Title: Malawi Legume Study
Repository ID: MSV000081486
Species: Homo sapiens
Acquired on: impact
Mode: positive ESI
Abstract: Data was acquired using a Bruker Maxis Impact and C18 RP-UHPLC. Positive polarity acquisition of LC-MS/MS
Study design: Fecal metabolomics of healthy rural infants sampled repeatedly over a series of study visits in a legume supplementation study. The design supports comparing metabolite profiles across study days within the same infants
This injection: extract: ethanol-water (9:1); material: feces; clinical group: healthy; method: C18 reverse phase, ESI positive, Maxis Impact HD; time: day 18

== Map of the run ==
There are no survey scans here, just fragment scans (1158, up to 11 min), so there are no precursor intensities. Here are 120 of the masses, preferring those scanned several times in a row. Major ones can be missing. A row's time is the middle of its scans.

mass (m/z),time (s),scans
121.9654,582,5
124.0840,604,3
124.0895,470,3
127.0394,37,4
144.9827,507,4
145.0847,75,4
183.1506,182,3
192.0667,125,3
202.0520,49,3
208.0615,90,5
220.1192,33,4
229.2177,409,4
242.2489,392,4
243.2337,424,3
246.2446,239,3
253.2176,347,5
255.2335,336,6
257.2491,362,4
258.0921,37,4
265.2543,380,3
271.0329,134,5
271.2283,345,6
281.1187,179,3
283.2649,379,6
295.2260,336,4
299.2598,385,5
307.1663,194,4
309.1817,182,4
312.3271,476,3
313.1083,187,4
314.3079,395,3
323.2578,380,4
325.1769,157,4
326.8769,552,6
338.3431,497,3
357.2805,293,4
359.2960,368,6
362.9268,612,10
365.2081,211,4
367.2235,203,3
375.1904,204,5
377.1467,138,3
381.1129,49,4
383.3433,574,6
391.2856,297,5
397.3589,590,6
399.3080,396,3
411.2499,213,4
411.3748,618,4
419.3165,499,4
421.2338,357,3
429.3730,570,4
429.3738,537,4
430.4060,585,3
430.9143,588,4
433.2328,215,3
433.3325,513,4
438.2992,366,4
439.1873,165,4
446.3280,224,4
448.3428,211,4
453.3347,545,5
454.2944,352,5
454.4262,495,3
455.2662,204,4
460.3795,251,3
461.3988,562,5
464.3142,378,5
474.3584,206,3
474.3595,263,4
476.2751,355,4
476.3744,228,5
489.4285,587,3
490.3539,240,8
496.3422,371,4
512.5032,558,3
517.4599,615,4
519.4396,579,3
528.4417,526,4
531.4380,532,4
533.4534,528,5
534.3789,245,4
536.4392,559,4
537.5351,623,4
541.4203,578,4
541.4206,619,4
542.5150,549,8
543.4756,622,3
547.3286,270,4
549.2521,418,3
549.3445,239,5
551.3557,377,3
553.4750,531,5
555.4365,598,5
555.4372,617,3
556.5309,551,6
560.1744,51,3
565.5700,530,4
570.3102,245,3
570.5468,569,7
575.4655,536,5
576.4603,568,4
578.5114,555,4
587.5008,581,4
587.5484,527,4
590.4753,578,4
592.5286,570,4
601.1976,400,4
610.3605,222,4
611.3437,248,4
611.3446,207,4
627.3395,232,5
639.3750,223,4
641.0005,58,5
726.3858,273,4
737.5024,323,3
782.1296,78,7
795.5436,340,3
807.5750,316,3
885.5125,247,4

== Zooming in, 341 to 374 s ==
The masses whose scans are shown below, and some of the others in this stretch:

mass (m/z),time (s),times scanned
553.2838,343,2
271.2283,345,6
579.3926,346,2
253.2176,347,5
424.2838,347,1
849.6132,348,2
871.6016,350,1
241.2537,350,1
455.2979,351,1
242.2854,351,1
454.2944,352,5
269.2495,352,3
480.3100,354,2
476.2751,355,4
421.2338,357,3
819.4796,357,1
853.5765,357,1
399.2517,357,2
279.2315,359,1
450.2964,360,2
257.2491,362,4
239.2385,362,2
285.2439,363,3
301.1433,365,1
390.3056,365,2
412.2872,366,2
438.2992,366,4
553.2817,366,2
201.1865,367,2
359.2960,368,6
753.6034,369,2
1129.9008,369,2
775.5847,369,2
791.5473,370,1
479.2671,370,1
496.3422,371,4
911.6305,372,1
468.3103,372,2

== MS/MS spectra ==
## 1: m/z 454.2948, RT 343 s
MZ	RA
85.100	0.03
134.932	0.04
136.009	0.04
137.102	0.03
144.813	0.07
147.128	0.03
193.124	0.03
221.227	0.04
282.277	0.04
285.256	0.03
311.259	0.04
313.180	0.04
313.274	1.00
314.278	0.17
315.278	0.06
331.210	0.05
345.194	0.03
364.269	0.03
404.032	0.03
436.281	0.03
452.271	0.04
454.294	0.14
Fragments are those of a lysophosphatidylethanolamine. Mass fits LPE 16:0, C21H44NO7P, as [M+H]+.
Peak assignments: 311.259 C19H35O3+ | 313.274 C19H37O3+ loss of C2H8NO4P | 454.294 precursor

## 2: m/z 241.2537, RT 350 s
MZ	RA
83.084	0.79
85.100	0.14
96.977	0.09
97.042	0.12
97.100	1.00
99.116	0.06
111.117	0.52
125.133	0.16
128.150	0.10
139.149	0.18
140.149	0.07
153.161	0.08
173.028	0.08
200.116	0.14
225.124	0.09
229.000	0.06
Fragments with one fitting formula: 139.149 C10H19+, 125.133 C9H17+, 111.117 C8H15+, 99.116 C7H15+.

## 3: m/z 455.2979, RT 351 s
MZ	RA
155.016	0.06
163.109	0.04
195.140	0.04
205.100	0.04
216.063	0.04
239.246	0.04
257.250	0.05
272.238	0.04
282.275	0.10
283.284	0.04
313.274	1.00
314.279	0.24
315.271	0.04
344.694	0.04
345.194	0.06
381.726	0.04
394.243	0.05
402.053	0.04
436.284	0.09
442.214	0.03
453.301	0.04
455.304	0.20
Tentative composition C21H45NO7P+. The selected precursor is its M+1 isotope peak. Estimated probability 0.72.

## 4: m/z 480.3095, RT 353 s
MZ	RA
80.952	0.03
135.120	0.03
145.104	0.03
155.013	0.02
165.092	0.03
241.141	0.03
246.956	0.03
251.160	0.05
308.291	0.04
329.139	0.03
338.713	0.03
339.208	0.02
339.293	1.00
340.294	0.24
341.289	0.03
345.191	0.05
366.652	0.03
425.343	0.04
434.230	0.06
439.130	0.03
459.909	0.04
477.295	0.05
lysophosphatidylethanolamine; LPE 18:1; C23H46NO7P; [M+H]+. Double-bond position and branching are not determined.

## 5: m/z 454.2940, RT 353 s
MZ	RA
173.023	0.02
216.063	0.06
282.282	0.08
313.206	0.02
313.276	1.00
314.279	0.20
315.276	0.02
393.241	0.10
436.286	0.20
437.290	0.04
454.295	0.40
Lipid: LPE 16:0 (C21H44NO7P, [M+H]+). Branching and the place of the chain on the backbone are not determined.
Peak assignments: 216.063 C5H15NO6P+ | 313.276 C19H37O3+ loss of C2H8NO4P | 393.241 C19H38O6P+ loss of C2H7NO | 454.295 precursor

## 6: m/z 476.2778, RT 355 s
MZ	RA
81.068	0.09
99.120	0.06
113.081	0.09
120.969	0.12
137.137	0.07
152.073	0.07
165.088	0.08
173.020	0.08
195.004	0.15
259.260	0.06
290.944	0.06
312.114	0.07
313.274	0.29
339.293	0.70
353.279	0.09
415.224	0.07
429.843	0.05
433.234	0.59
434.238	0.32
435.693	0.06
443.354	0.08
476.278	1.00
Elutes with scan 1, and together they fit one molecule, C21H44NO7P, as [M+H]+ there and [M+Na]+ here. So this ion is probably C21H44NNaO7P+.
Peak assignments: 120.969 C2H2O4P+ | 165.088 C8H14NaO2+ | 313.274 C19H37O3+ loss of C2H7NNaO4P | 353.279 C18H42O4P+ loss of C3H2NNaO3 | 415.224 C19H37NaO6P+ loss of C2H7NO | 433.234 C19H39NaO7P+ loss of C2H5N | 476.278 precursor

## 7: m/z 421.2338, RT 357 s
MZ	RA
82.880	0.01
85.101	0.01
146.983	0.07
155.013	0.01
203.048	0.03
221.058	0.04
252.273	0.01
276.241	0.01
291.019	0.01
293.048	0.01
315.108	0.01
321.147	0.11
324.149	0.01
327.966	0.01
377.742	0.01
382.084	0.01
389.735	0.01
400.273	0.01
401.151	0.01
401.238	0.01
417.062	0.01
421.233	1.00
The ion is C18H39NaO7P+.

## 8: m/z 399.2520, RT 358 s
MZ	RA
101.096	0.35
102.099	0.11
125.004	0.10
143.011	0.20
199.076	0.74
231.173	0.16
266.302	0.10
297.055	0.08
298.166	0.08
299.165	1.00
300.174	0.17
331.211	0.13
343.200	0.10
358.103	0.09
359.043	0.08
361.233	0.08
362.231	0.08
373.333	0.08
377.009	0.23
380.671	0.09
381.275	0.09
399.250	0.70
Tentative composition C18H40O7P+.

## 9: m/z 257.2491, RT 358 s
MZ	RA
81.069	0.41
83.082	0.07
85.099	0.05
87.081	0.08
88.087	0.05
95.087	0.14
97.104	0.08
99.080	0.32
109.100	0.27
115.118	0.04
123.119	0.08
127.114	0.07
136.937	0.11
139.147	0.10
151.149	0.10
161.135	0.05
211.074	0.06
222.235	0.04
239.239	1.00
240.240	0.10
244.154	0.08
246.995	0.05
C16H33O2+; most likely C16H32O2 as [M+H]+. No structure assigned.

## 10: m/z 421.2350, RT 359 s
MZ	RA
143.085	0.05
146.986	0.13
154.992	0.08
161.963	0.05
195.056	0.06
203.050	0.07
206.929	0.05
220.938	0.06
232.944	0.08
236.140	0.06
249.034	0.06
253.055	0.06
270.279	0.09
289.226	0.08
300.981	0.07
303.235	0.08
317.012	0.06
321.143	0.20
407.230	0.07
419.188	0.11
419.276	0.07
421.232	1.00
The ion is C18H39NaO7P+. A better scan would help confirm this.

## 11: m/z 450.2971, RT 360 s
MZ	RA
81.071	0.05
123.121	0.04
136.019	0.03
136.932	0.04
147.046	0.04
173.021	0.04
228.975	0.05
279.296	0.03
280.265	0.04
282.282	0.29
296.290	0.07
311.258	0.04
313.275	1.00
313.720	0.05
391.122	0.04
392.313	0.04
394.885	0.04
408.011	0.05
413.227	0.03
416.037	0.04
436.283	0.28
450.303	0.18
Tentatively the lipid LPE O-17:2 (C22H44NO6P, [M+H]+). A better scan would help confirm this. Estimated probability 0.69.
Peak assignments: 81.071 C6H9+ | 280.265 C18H34NO+ loss of C4H11O5P | 311.258 C19H35O3+ loss of C3H10NO3P | 313.275 C19H37O3+ loss of C3H8NO3P | 436.283 C21H43NO6P+ loss of CH2 | 450.303 precursor

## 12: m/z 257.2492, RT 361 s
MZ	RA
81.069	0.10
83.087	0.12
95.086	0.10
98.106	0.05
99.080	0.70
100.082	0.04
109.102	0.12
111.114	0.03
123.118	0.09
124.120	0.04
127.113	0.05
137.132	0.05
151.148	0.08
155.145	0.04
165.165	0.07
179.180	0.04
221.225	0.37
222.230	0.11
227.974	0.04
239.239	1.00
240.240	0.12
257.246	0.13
Tentative composition C16H33O2+. This ion alone may not settle the call.

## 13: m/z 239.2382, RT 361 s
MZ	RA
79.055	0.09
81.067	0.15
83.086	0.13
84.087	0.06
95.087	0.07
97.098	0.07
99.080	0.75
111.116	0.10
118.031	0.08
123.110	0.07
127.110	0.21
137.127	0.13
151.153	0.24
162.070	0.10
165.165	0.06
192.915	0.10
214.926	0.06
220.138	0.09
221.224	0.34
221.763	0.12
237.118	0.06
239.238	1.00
Elutes with scan 9, and together they fit one molecule, C16H32O2, as [M+H]+ there and [M+H-H2O]+ here. That would make the ion C16H31O+.

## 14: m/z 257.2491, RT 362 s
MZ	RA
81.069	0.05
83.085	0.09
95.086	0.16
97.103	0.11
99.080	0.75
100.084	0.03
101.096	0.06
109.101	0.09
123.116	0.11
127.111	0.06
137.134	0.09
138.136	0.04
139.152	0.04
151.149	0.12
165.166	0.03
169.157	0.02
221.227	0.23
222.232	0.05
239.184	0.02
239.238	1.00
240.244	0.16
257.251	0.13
C16H33O2+; most likely C16H32O2 as [M+H]+. No structure assigned. Estimated probability 0.87. Likely class: Fatty Acyls.
Ranked candidates for C16H32O2 [M+H]+: 1-(2-methyloxan-2-yl)decan-1-ol, CCCCCCCCCC(O)C1(C)CCCCO1: 0.11 | something else: 0.89
Peak assignments: 81.069 C6H9+ | 83.085 C6H11+ loss of C10H22O2 | 95.086 C7H11+ | 99.080 C6H11O+ loss of C10H22O | 101.096 C6H13O+ loss of C10H20O | 109.101 C8H13+ | 123.116 C9H15+ | 127.111 C8H15O+ loss of C8H18O | 137.134 C10H17+ | 221.227 C16H29+ loss of 2 H2O | 239.238 C16H31O+ loss of H2O

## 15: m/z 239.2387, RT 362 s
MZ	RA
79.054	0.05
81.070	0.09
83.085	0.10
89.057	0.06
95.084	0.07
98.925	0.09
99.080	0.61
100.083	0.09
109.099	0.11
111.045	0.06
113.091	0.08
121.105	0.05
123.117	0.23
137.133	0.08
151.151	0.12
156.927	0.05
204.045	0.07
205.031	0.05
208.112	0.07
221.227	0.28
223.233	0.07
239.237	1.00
Comes out with scan 9, and together they fit one molecule, C16H32O2, as [M+H]+ there and [M+H-H2O]+ here. So this ion is probably C16H31O+.
Peak assignments: 79.054 C6H7+ | 81.070 C6H9+ loss of C10H22O | 83.085 C6H11+ loss of C10H20O | 99.080 C6H11O+ loss of C10H20 | 123.117 C9H15+ loss of C7H16O | 137.133 C10H17+ loss of C6H14O | 221.227 C16H29+ loss of H2O | 239.237 precursor

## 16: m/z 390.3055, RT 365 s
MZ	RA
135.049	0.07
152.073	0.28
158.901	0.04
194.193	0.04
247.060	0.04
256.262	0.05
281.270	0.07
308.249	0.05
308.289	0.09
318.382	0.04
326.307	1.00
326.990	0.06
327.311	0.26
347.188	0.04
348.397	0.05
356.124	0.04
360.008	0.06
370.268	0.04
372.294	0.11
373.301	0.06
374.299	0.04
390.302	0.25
Precursor loses H2O to 372.294. Ranked ion formulas (unconfirmed): C21H44NO3S+ 0.23.

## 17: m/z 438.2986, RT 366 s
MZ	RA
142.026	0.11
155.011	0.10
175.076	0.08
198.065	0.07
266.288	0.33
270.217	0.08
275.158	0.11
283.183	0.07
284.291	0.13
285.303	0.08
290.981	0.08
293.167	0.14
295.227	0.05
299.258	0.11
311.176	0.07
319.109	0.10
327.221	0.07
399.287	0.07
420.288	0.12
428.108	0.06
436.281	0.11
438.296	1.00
Tentative composition C21H45NO6P+.

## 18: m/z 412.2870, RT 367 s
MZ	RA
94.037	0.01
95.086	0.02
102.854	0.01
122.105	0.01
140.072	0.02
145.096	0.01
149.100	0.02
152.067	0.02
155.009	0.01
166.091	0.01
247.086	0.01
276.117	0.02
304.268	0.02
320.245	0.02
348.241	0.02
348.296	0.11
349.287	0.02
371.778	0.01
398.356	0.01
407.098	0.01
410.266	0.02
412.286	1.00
Fragments with one fitting formula: 145.096 C6H13N2O2+, 95.086 C7H11+.

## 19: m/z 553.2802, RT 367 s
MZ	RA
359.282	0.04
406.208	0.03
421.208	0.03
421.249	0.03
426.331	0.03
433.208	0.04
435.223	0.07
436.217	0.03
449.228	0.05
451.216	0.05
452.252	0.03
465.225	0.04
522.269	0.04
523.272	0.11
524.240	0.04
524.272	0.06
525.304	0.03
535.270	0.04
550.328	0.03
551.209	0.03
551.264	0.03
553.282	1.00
Precursor loses H2O to 535.270, CH2O to 523.272. Ranked ion formulas (unconfirmed): C31H36F3N4O2+ 0.13.

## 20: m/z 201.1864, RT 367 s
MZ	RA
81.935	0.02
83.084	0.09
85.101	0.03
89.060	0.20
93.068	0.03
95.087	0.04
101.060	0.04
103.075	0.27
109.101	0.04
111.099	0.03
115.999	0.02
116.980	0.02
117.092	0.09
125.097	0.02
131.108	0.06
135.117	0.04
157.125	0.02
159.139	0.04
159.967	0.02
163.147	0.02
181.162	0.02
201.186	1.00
The ion is C12H25O2+. Estimated probability 1.00. Likely class: Fatty Acyls.
Peak assignments: 85.101 C6H13+ loss of C6H12O2 | 95.087 C7H11+ | 101.060 C5H9O2+ loss of C7H16 | 103.075 C5H11O2+ loss of C7H14 | 109.101 C8H13+ | 117.092 C6H13O2+ loss of C6H12 | 135.117 C10H15+ | 159.139 C9H19O2+ loss of C3H6 | 201.186 precursor

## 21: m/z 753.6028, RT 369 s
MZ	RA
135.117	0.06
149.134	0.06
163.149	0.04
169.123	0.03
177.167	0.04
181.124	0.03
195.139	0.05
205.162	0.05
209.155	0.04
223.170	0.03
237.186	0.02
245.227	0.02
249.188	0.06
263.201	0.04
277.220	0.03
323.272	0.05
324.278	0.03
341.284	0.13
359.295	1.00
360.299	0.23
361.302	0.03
The ion is C48H81O6+. Estimated probability 1.00. Likely class: Steroids and steroid derivatives.
Peak assignments: 135.117 C10H15+ | 195.139 C12H19O2+ | 209.155 C13H21O2+ | 323.272 C24H35+ | 341.284 C24H37O+ | 359.295 C24H39O2+

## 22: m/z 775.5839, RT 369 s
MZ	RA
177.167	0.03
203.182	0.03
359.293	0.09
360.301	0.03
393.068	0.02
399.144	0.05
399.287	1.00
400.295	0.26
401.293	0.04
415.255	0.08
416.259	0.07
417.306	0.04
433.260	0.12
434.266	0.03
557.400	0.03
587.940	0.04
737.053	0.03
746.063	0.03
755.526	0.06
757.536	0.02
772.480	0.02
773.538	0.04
The ion is C48H80NaO6+. A better scan would help confirm this. Estimated probability 0.98.
Peak assignments: 433.260 C25H37O6+

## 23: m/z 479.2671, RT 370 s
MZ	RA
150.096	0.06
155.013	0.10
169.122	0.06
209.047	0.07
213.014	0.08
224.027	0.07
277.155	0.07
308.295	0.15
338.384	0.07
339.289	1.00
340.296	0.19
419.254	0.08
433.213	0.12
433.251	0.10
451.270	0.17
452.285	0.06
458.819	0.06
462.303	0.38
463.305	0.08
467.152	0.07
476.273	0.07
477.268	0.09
Precursor loses CO to 451.270.

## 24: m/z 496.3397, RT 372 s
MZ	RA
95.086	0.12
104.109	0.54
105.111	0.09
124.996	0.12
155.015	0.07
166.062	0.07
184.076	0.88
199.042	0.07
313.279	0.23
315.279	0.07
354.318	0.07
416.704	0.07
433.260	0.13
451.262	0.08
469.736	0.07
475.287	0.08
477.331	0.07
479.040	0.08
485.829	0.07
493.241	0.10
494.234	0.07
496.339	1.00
The ion is C24H51NO7P+. Estimated probability 1.00. Likely class: Glycerophospholipids.
Peak assignments: 95.086 C7H11+ | 166.062 C5H13NO3P+ | 184.076 C12H10NO+ | 496.339 precursor

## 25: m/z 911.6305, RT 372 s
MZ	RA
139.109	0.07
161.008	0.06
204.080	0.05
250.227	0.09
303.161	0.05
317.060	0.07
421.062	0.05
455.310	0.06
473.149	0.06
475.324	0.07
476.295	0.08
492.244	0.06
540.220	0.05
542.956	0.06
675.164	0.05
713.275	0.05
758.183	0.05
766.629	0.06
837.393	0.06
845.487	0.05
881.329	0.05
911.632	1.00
The ion is C45H92NaO16+. This ion alone may not settle the call.

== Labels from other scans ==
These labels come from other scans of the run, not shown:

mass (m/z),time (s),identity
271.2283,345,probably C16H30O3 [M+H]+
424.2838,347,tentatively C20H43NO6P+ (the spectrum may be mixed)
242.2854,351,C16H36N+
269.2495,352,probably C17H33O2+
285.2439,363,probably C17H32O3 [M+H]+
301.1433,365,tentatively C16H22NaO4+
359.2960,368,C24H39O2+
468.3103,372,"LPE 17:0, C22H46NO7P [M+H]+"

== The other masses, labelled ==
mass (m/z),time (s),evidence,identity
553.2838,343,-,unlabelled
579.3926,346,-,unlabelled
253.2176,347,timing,probably [M+H-H2O]+ of the molecule that gives 271.2283 (C16H30O3)
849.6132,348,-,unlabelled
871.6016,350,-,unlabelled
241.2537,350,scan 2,unlabelled
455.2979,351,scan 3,perhaps an isotope peak of C21H45NO7P+
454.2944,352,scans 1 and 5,"LPE 16:0, C21H44NO7P [M+H]+"
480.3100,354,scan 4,"LPE 18:1, C23H46NO7P [M+H]+"
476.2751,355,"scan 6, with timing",probably [M+Na]+ of the molecule that gives 454.2944 (LPE 16:0)
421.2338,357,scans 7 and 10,probably C18H39NaO7P+
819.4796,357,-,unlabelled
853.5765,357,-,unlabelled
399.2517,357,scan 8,tentatively C18H40O7P+
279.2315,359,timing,probably [M+Na]+ of the molecule that gives 257.2491 (C16H32O2)
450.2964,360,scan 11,"tentatively LPE O-17:2, C22H44NO6P [M+H]+"
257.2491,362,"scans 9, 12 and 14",probably C16H32O2 [M+H]+
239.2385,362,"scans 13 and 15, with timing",probably [M+H-H2O]+ of the molecule that gives 257.2491 (C16H32O2)
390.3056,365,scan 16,unlabelled
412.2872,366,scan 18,unlabelled
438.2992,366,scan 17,tentatively C21H45NO6P+
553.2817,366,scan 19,unlabelled
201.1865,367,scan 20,C12H25O2+
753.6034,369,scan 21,C48H81O6+
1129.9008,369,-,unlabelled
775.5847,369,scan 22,probably C48H80NaO6+
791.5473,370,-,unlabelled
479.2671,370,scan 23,unlabelled
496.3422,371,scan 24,C24H51NO7P+
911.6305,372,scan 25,probably C45H92NaO16+

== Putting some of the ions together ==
- At 345 s, 2 masses probably come from one molecule, C16H30O3: 271.2283 [M+H]+ and 253.2176 [M+H-H2O]+.
- At 352 s, 2 masses probably come from one molecule, LPE 16:0 (C21H44NO7P): 454.2944 [M+H]+ and 476.2751 [M+Na]+.
- At 362 s, 3 masses probably come from one molecule, C16H32O2: 257.2491 [M+H]+, 279.2315 [M+Na]+ and 239.2385 [M+H-H2O]+.